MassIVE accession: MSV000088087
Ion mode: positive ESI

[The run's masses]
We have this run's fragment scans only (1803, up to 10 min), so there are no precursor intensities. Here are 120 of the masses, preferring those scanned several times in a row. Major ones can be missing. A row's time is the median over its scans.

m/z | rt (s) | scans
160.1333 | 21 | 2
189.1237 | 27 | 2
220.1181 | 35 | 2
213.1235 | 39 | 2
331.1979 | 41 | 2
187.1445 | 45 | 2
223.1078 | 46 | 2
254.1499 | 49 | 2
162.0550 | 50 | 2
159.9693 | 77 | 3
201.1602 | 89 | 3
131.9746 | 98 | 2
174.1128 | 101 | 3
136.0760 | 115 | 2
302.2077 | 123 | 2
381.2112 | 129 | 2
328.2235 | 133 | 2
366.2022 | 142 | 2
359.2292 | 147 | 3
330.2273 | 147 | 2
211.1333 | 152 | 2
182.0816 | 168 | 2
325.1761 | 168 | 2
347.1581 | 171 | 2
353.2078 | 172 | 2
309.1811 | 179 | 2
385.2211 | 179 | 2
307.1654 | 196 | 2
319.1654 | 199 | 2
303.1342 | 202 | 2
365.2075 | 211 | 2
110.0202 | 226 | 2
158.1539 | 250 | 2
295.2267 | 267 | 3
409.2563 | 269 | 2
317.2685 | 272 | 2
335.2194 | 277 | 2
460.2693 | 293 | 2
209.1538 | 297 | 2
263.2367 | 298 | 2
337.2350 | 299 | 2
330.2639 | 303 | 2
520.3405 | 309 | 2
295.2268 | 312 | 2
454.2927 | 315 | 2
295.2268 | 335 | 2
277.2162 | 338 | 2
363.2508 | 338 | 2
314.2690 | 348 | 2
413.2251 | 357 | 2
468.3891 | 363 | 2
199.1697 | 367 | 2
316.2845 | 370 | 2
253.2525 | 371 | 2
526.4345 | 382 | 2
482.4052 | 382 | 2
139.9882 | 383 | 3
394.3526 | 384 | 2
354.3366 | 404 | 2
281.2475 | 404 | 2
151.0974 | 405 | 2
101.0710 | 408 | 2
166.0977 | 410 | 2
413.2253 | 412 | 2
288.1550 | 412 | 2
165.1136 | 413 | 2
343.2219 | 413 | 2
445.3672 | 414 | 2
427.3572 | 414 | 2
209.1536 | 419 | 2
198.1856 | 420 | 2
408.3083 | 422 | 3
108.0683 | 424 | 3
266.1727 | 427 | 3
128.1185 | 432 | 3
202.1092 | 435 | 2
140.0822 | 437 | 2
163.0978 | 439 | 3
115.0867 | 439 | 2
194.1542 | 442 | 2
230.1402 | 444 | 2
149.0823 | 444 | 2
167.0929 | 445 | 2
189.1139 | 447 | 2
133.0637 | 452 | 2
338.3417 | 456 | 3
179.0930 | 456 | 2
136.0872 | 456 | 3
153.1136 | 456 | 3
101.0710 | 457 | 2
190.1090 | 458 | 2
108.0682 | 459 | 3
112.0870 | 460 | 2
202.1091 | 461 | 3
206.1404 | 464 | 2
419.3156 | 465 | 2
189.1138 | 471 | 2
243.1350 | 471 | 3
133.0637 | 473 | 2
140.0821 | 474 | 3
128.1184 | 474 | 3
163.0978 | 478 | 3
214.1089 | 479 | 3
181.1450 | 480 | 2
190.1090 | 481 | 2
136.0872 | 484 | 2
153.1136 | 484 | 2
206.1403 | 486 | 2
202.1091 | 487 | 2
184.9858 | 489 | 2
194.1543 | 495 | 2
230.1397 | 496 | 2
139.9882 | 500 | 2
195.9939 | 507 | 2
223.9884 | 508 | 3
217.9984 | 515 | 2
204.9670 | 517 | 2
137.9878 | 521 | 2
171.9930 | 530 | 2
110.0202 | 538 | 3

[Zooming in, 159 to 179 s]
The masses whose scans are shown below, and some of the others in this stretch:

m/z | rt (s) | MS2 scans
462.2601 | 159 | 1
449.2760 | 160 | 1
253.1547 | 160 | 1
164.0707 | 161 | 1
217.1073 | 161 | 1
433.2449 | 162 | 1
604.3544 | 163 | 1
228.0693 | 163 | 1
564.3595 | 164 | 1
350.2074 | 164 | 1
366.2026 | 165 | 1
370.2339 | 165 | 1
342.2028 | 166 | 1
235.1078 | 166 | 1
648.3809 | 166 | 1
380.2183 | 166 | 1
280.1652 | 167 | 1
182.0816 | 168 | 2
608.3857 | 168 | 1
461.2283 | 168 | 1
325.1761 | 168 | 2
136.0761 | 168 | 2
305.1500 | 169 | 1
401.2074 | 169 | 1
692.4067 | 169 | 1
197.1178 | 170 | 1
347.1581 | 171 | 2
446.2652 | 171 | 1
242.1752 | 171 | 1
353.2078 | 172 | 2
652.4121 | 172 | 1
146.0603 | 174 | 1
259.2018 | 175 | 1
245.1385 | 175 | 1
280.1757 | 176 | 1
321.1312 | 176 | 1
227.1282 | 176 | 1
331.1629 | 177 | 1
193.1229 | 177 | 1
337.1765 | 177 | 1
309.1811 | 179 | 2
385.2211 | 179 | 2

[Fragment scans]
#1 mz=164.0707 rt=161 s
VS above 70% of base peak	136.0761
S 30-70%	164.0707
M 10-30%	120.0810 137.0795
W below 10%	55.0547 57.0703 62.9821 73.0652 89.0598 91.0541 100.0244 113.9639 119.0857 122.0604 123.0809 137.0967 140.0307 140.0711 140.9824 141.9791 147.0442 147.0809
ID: Composition C9H10NO2+; not identified further.
Peak assignments: 55.0547 C4H7+; 120.0810 C8H10N+ (loss of CO2); 136.0761 C8H10NO+ (loss of CO); 164.0707 precursor

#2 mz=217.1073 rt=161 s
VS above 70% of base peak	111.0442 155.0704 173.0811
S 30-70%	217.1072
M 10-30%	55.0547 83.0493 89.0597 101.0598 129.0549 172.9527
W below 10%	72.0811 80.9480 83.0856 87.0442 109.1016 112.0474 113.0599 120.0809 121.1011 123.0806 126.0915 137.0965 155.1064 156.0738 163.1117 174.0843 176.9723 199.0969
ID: Composition C10H17O5+; not identified further.
Peak assignments: 55.0547 C4H7+; 83.0493 C5H7O+; 83.0856 C6H11+; 87.0442 C4H7O2+; 89.0597 C4H9O2+; 101.0598 C5H9O2+; 109.1016 C8H13+; 111.0442 C6H7O2+; 113.0599 C6H9O2+; 121.1011 C9H13+ (loss of CH4O5); 123.0806 C8H11O+ (loss of C2H6O4); 129.0549 C6H9O3+ (loss of C4H8O2); 137.0965 C9H13O+ (loss of CH4O4); 155.0704 C8H11O3+ (loss of C2H6O2); 155.1064 C9H15O2+ (loss of CH2O3); 173.0811 C8H13O4+ (loss of C2H4O); 199.0969 C10H15O4+ (loss of H2O); 217.1072 precursor

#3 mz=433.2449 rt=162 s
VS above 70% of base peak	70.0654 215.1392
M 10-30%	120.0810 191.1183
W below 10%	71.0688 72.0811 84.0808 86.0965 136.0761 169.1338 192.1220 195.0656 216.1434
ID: Ion C22H33N4O5+, likely [M+H]+ of C22H32N4O5; structure open. Likely class: Polypeptides.
Peak assignments: 70.0654 C4H8N+; 86.0965 C5H12N+; 120.0810 C8H10N+; 191.1183 C11H15N2O+; 195.0656 C10H11O4+; 215.1392 C10H19N2O3+
Ranked candidates for C22H32N4O5 [M+H]+: CC(N)C(=O)NC(Cc1ccccc1)C(=O)N1CCCC1C(=O)NC(C(=O)O)C(C)C (in silico) (0.05); CC(NC(=O)C(N)Cc1ccccc1)C(=O)N1CCCC1C(=O)NC(C(=O)O)C(C)C (in silico) (0.05); other (0.90)

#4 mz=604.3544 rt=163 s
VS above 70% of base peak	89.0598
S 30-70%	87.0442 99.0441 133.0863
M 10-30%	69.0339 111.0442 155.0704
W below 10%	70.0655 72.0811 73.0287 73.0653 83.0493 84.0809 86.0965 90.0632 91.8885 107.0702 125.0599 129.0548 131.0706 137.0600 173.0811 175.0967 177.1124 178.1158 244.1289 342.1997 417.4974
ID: Ion C26H54NO14+, likely [M+NH4]+ of C26H50O14; structure open.
Peak assignments: 69.0339 C4H5O+; 73.0287 C3H5O2+; 83.0493 C5H7O+; 87.0442 C4H7O2+; 89.0598 C4H9O2+; 99.0441 C5H7O2+; 111.0442 C6H7O2+; 125.0599 C7H9O2+; 129.0548 C6H9O3+; 131.0706 C6H11O3+; 133.0863 C6H13O3+; 137.0600 C8H9O2+; 155.0704 C8H11O3+; 173.0811 C8H13O4+; 175.0967 C8H15O4+; 177.1124 C8H17O4+
Ranked candidates for C26H50O14 [M+NH4]+: OCCOCCOCCOCCOCCOC1COC2C(OCCOCCOCCOCCOCCO)COC12 (in silico) (0.11); OCCOCCOCCOCCOCCOCCOC1COC2C(OCCOCCOCCOCCO)COC12 (in silico) (0.04); other (0.85)

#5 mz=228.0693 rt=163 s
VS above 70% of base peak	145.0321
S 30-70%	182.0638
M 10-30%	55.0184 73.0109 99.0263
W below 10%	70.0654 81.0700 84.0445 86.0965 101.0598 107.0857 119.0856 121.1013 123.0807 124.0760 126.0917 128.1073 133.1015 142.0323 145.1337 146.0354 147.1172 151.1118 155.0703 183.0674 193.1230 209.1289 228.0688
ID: Composition C10H14NO3S+; not identified further. Likely class: Carboxylic acids and derivatives.
Peak assignments: 55.0184 C3H3O+; 73.0109 C3H5S+; 84.0445 C4H6NO+; 99.0263 C5H7S+; 107.0857 C8H11+; 119.0856 C9H11+; 121.1013 C9H13+; 123.0807 C8H11O+; 124.0760 C7H10NO+; 133.1015 C10H13+ (loss of HNO3S); 142.0323 C6H8NOS+ (loss of C4H6O2); 145.0321 C6H9O2S+ (loss of C4H5NO); 182.0638 C9H12NOS+ (loss of CH2O2); 228.0688 precursor
Ranked candidates for C10H13NO3S [M+H]+: C=CCSCC(NC(=O)C#CC)C(=O)O (in silico) (0.13); other (0.87)

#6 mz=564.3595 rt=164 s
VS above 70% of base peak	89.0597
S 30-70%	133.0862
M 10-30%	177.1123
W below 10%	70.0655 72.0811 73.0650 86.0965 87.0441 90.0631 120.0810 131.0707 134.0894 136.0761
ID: Composition C24H54NO13+; not identified further. Likely class: Organooxygen compounds.
Peak assignments: 87.0441 C4H7O2+; 89.0597 C4H9O2+; 133.0862 C6H13O3+; 177.1123 C8H17O4+

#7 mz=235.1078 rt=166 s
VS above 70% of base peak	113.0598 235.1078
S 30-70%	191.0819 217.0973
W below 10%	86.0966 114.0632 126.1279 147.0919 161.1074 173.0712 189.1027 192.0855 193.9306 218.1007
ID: Composition C12H15N2O3+; not identified further.
Peak assignments: 113.0598 C6H9O2+; 147.0919 C9H11N2+ (loss of C3H4O3); 161.1074 C10H13N2+ (loss of C2H2O3); 189.1027 C11H13N2O+ (loss of CH2O2); 191.0819 C10H11N2O2+ (loss of C2H4O); 217.0973 C12H13N2O2+ (loss of H2O); 235.1078 precursor

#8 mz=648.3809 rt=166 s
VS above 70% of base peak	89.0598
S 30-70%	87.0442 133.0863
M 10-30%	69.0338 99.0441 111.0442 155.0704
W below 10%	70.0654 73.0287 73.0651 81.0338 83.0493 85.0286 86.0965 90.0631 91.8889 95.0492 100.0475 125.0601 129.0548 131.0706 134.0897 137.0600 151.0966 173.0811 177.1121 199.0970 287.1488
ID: Ion C28H58NO15+, likely [M+NH4]+ of C28H54O15; structure open.
Peak assignments: 69.0338 C4H5O+; 83.0493 C5H7O+; 87.0442 C4H7O2+; 89.0598 C4H9O2+; 99.0441 C5H7O2+; 111.0442 C6H7O2+; 125.0601 C7H9O2+; 131.0706 C6H11O3+; 133.0863 C6H13O3+; 155.0704 C8H11O3+; 173.0811 C8H13O4+; 177.1121 C8H17O4+
Ranked candidates for C28H54O15 [M+NH4]+: OCCOCCOCCOCCOCCOCCOC1COC2C(OCCOCCOCCOCCOCCO)COC12 (in silico) (0.14); other (0.86)

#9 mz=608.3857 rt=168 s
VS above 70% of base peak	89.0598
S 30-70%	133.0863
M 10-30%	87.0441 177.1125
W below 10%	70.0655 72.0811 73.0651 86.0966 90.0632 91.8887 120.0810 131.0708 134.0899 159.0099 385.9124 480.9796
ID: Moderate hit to HO-PEG13-OH, C(COCCO)OCCOCCOCCOCCOCCOCCOCCOCCOCCOCCOCCO; C26H54O14 as [M+NH4]+. The formula is firmer than the structure.
Peak assignments: 73.0651 C4H9O+; 87.0441 C4H7O2+; 89.0598 C4H9O2+; 133.0863 C6H13O3+; 177.1125 C8H17O4+

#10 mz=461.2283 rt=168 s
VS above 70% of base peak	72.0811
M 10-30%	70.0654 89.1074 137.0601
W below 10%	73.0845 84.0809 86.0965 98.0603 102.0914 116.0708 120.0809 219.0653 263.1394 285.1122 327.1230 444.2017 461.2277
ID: Candidate ion formulas, none certain: C24H33N2O7+ 0.81. If C24H33N2O7+: fragments: 327.1230 C19H19O5+, 285.1122 C17H17O4+, 263.1394 C14H19N2O3+, 137.0601 C8H9O2+, 102.0914 C5H12NO+, 89.1074 C4H13N2+, 86.0965 C5H12N+, 72.0811 C4H10N+, 70.0654 C4H8N+.

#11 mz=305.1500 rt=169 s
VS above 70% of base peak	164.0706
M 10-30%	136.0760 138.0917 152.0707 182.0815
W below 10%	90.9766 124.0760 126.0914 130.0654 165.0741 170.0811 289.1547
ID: Composition C16H21N2O4+; not identified further. Likely class: Pyridines and derivatives.
Peak assignments: 136.0760 C8H10NO+; 138.0917 C8H12NO+; 152.0707 C8H10NO2+; 164.0706 C9H10NO2+; 170.0811 C8H12NO3+; 182.0815 C9H12NO3+

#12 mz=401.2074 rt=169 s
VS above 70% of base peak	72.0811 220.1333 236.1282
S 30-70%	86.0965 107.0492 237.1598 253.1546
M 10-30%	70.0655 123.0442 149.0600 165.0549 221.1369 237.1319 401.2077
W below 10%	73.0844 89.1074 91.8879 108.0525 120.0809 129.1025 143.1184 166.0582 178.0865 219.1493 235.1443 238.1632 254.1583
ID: Ion C22H29N2O5+, likely [M+H]+ of C22H28N2O5; structure open. Likely class: Phenols.
Peak assignments: 70.0655 C4H8N+; 72.0811 C4H10N+; 86.0965 C5H12N+; 107.0492 C7H7O+; 123.0442 C7H7O2+; 149.0600 C9H9O2+; 165.0549 C9H9O3+; 178.0865 C10H12NO2+; 220.1333 C13H18NO2+; 235.1443 C13H19N2O2+; 236.1282 C13H18NO3+; 237.1598 C13H21N2O2+; 253.1546 C13H21N2O3+; 401.2077 precursor
Ranked candidates for C22H28N2O5 [M+H]+: O=C(CCc1ccc(O)cc1)NCCCCNC(=O)CCc1ccc(O)c(O)c1 (in silico) (0.21); other (0.79)

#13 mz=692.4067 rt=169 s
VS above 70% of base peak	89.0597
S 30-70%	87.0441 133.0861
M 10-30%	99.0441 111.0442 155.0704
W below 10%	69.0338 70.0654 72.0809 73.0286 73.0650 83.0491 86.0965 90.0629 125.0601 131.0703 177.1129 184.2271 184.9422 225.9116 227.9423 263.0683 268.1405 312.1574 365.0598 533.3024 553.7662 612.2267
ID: Ion C30H62NO16+, likely [M+NH4]+ of C30H58O16; structure open.
Peak assignments: 69.0338 C4H5O+; 73.0286 C3H5O2+; 73.0650 C4H9O+; 83.0491 C5H7O+; 87.0441 C4H7O2+; 89.0597 C4H9O2+; 99.0441 C5H7O2+; 111.0442 C6H7O2+; 125.0601 C7H9O2+; 131.0703 C6H11O3+; 133.0861 C6H13O3+; 155.0704 C8H11O3+; 177.1129 C8H17O4+
Ranked candidates for C30H58O16 [M+NH4]+: OCCOCCOCCOCCOCCOCCOC1COC2C(OCCOCCOCCOCCOCCOCCO)COC12 (in silico) (0.13); O=C(O)CCCCC(=O)OCCOCCOCCOCCOCCOCCOCCOCCOCCOCCOCCOCCO (0.05); O=C(CCCCC(=O)OCCOCCOCCOCCOCCOCCO)OCCOCCOCCOCCOCCOCCO (in silico) (0.03); other (0.79)

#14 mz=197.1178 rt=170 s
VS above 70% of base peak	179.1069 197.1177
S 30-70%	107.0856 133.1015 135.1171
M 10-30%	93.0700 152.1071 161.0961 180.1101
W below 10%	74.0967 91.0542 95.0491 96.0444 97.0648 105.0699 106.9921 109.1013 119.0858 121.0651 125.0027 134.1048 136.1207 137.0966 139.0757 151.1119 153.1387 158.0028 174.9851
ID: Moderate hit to Loliolide, CC1(C)CC(O)CC2(C)OC(=O)C=C12; C11H16O3 as [M+H]+. The formula is firmer than the structure. Belongs to Organoheterocyclic compounds > Benzofurans.
Peak assignments: 91.0542 C7H7+; 93.0700 C7H9+; 95.0491 C6H7O+; 105.0699 C8H9+ (loss of C3H8O3); 107.0856 C8H11+ (loss of C3H6O3); 109.1013 C8H13+ (loss of C3H4O3); 119.0858 C9H11+ (loss of C2H6O3); 121.0651 C8H9O+ (loss of C3H8O2); 133.1015 C10H13+ (loss of CH2O2 + H2O); 135.1171 C10H15+ (loss of CH2O3); 137.0966 C9H13O+ (loss of C2H4O2); 151.1119 C10H15O+ (loss of CH2O2); 161.0961 C11H13O+ (loss of 2 H2O); 179.1069 C11H15O2+ (loss of H2O); 197.1177 precursor

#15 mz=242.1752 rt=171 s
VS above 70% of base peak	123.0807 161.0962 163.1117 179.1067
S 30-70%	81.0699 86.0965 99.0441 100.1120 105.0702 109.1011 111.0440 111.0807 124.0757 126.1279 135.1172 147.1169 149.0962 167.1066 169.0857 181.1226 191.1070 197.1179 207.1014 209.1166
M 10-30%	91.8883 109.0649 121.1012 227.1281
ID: Best ion formula, uncertain: C13H24NO3+.
Peak assignments: 81.0699 C6H9+; 99.0441 C5H7O2+; 105.0702 C8H9+; 109.0649 C7H9O+; 109.1011 C8H13+; 111.0440 C6H7O2+; 111.0807 C7H11O+; 121.1012 C9H13+; 123.0807 C8H11O+; 135.1172 C10H15+; 147.1169 C11H15+; 149.0962 C10H13O+; 161.0962 C11H13O+; 163.1117 C11H15O+; 167.1066 C10H15O2+ (loss of C3H9NO); 169.0857 C9H13O3+ (loss of C4H11N); 179.1067 C11H15O2+; 181.1226 C11H17O2+ (loss of C2H7NO); 197.1179 C11H17O3+ (loss of C2H7N)

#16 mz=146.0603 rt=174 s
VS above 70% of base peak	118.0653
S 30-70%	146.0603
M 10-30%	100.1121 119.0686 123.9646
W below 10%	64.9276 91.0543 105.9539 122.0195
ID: Composition C9H8NO+; not identified further. Likely class: Indoles and derivatives.
Peak assignments: 91.0543 C7H7+ (loss of C2HNO); 118.0653 C8H8N+ (loss of CO); 146.0603 precursor

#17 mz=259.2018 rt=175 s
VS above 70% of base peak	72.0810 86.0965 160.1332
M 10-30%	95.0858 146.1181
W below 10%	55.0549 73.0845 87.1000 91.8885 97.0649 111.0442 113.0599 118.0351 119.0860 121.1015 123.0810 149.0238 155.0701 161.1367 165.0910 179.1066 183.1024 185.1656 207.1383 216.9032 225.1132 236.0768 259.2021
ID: Ion C13H27N2O3+, likely [M+H]+ of C13H26N2O3; structure open. Likely class: Carboxylic acids and derivatives.
Peak assignments: 55.0549 C4H7+; 72.0810 C4H10N+; 86.0965 C5H12N+; 95.0858 C7H11+; 97.0649 C6H9O+; 111.0442 C6H7O2+; 113.0599 C6H9O2+; 119.0860 C9H11+; 121.1015 C9H13+; 123.0810 C8H11O+; 146.1181 C7H16NO2+; 160.1332 C8H18NO2+ (loss of C5H9NO); 185.1656 C10H21N2O+ (loss of C3H6O2); 259.2021 precursor
Ranked candidates for C13H26N2O3 [M+H]+: CCOC(=O)C(NC(=O)C(N)C(C)C)C(C)CC (in silico) (0.13); other (0.87)

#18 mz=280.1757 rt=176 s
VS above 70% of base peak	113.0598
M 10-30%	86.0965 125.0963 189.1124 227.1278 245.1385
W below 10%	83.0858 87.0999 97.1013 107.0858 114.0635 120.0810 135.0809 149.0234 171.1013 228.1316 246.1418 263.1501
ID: Composition C12H26NO6+; not identified further.
Peak assignments: 97.1013 C7H13+; 113.0598 C6H9O2+; 125.0963 C8H13O+; 171.1013 C9H15O3+; 189.1124 C9H17O4+ (loss of C3H9NO2); 227.1278 C12H19O4+ (loss of 2 H2O + NH3); 245.1385 C12H21O5+ (loss of H2O + NH3)

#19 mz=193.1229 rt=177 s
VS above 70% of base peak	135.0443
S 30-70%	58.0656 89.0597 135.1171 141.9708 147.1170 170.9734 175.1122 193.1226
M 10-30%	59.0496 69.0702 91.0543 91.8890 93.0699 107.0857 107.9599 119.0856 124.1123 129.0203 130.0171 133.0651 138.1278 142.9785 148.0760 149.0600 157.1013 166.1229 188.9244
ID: Composition C12H17O2+; not identified further.
Peak assignments: 59.0496 C3H7O+; 69.0702 C5H9+; 91.0543 C7H7+; 93.0699 C7H9+; 107.0857 C8H11+ (loss of C4H6O2); 119.0856 C9H11+ (loss of C3H6O2); 133.0651 C9H9O+ (loss of C3H8O); 135.0443 C8H7O2+ (loss of C4H10); 135.1171 C10H15+ (loss of C2H2O2); 147.1170 C11H15+ (loss of CH2O2); 149.0600 C9H9O2+ (loss of C3H8); 157.1013 C12H13+ (loss of 2 H2O); 175.1122 C12H15O+ (loss of H2O); 193.1226 precursor

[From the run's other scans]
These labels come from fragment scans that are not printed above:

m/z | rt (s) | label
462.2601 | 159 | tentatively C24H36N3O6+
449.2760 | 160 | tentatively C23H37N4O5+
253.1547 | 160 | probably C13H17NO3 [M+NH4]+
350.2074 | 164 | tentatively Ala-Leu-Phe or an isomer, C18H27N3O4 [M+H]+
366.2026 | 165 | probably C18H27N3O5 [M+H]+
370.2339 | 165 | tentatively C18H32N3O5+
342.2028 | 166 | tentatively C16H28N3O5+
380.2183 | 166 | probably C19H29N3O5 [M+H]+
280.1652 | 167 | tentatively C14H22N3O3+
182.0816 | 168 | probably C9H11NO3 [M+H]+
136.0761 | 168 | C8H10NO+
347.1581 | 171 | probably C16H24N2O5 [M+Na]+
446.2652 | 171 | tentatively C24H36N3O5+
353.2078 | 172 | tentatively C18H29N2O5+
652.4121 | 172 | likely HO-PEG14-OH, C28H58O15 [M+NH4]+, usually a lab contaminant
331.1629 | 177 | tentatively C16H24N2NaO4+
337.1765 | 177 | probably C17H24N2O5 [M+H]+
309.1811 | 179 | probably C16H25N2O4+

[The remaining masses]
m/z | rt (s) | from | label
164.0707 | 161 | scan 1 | C9H10NO2+
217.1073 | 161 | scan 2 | C10H17O5+
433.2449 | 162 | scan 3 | probably C22H32N4O5 [M+H]+
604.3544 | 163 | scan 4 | probably C26H50O14 [M+NH4]+, in a PEG-type series, so probably a contaminant
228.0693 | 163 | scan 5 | C10H14NO3S+
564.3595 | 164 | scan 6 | C24H54NO13+
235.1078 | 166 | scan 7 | C12H15N2O3+
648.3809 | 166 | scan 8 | probably C28H54O15 [M+NH4]+, in a PEG-type series, so probably a contaminant
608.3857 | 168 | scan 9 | tentatively HO-PEG13-OH or an isomer, C26H54O14 [M+NH4]+, usually a lab contaminant
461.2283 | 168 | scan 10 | no label
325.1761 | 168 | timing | probably [M+H]+ of the molecule that gives 347.1581 (C16H24N2O5)
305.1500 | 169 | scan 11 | C16H21N2O4+
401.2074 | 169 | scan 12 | probably C22H28N2O5 [M+H]+
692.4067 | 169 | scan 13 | probably C30H58O16 [M+NH4]+, in a PEG-type series, so probably a contaminant
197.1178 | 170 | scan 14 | tentatively Loliolide or an isomer, C11H16O3 [M+H]+
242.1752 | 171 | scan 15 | tentatively C13H24NO3+
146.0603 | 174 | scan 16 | C9H8NO+
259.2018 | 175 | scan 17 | probably C13H26N2O3 [M+H]+
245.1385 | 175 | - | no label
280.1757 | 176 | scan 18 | C12H26NO6+
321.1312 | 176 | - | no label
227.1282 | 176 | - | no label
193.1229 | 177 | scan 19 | C12H17O2+
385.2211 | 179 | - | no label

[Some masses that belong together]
- At 171 s, 2 masses probably come from one molecule, C16H24N2O5: 347.1581 [M+Na]+ and 325.1761 [M+H]+.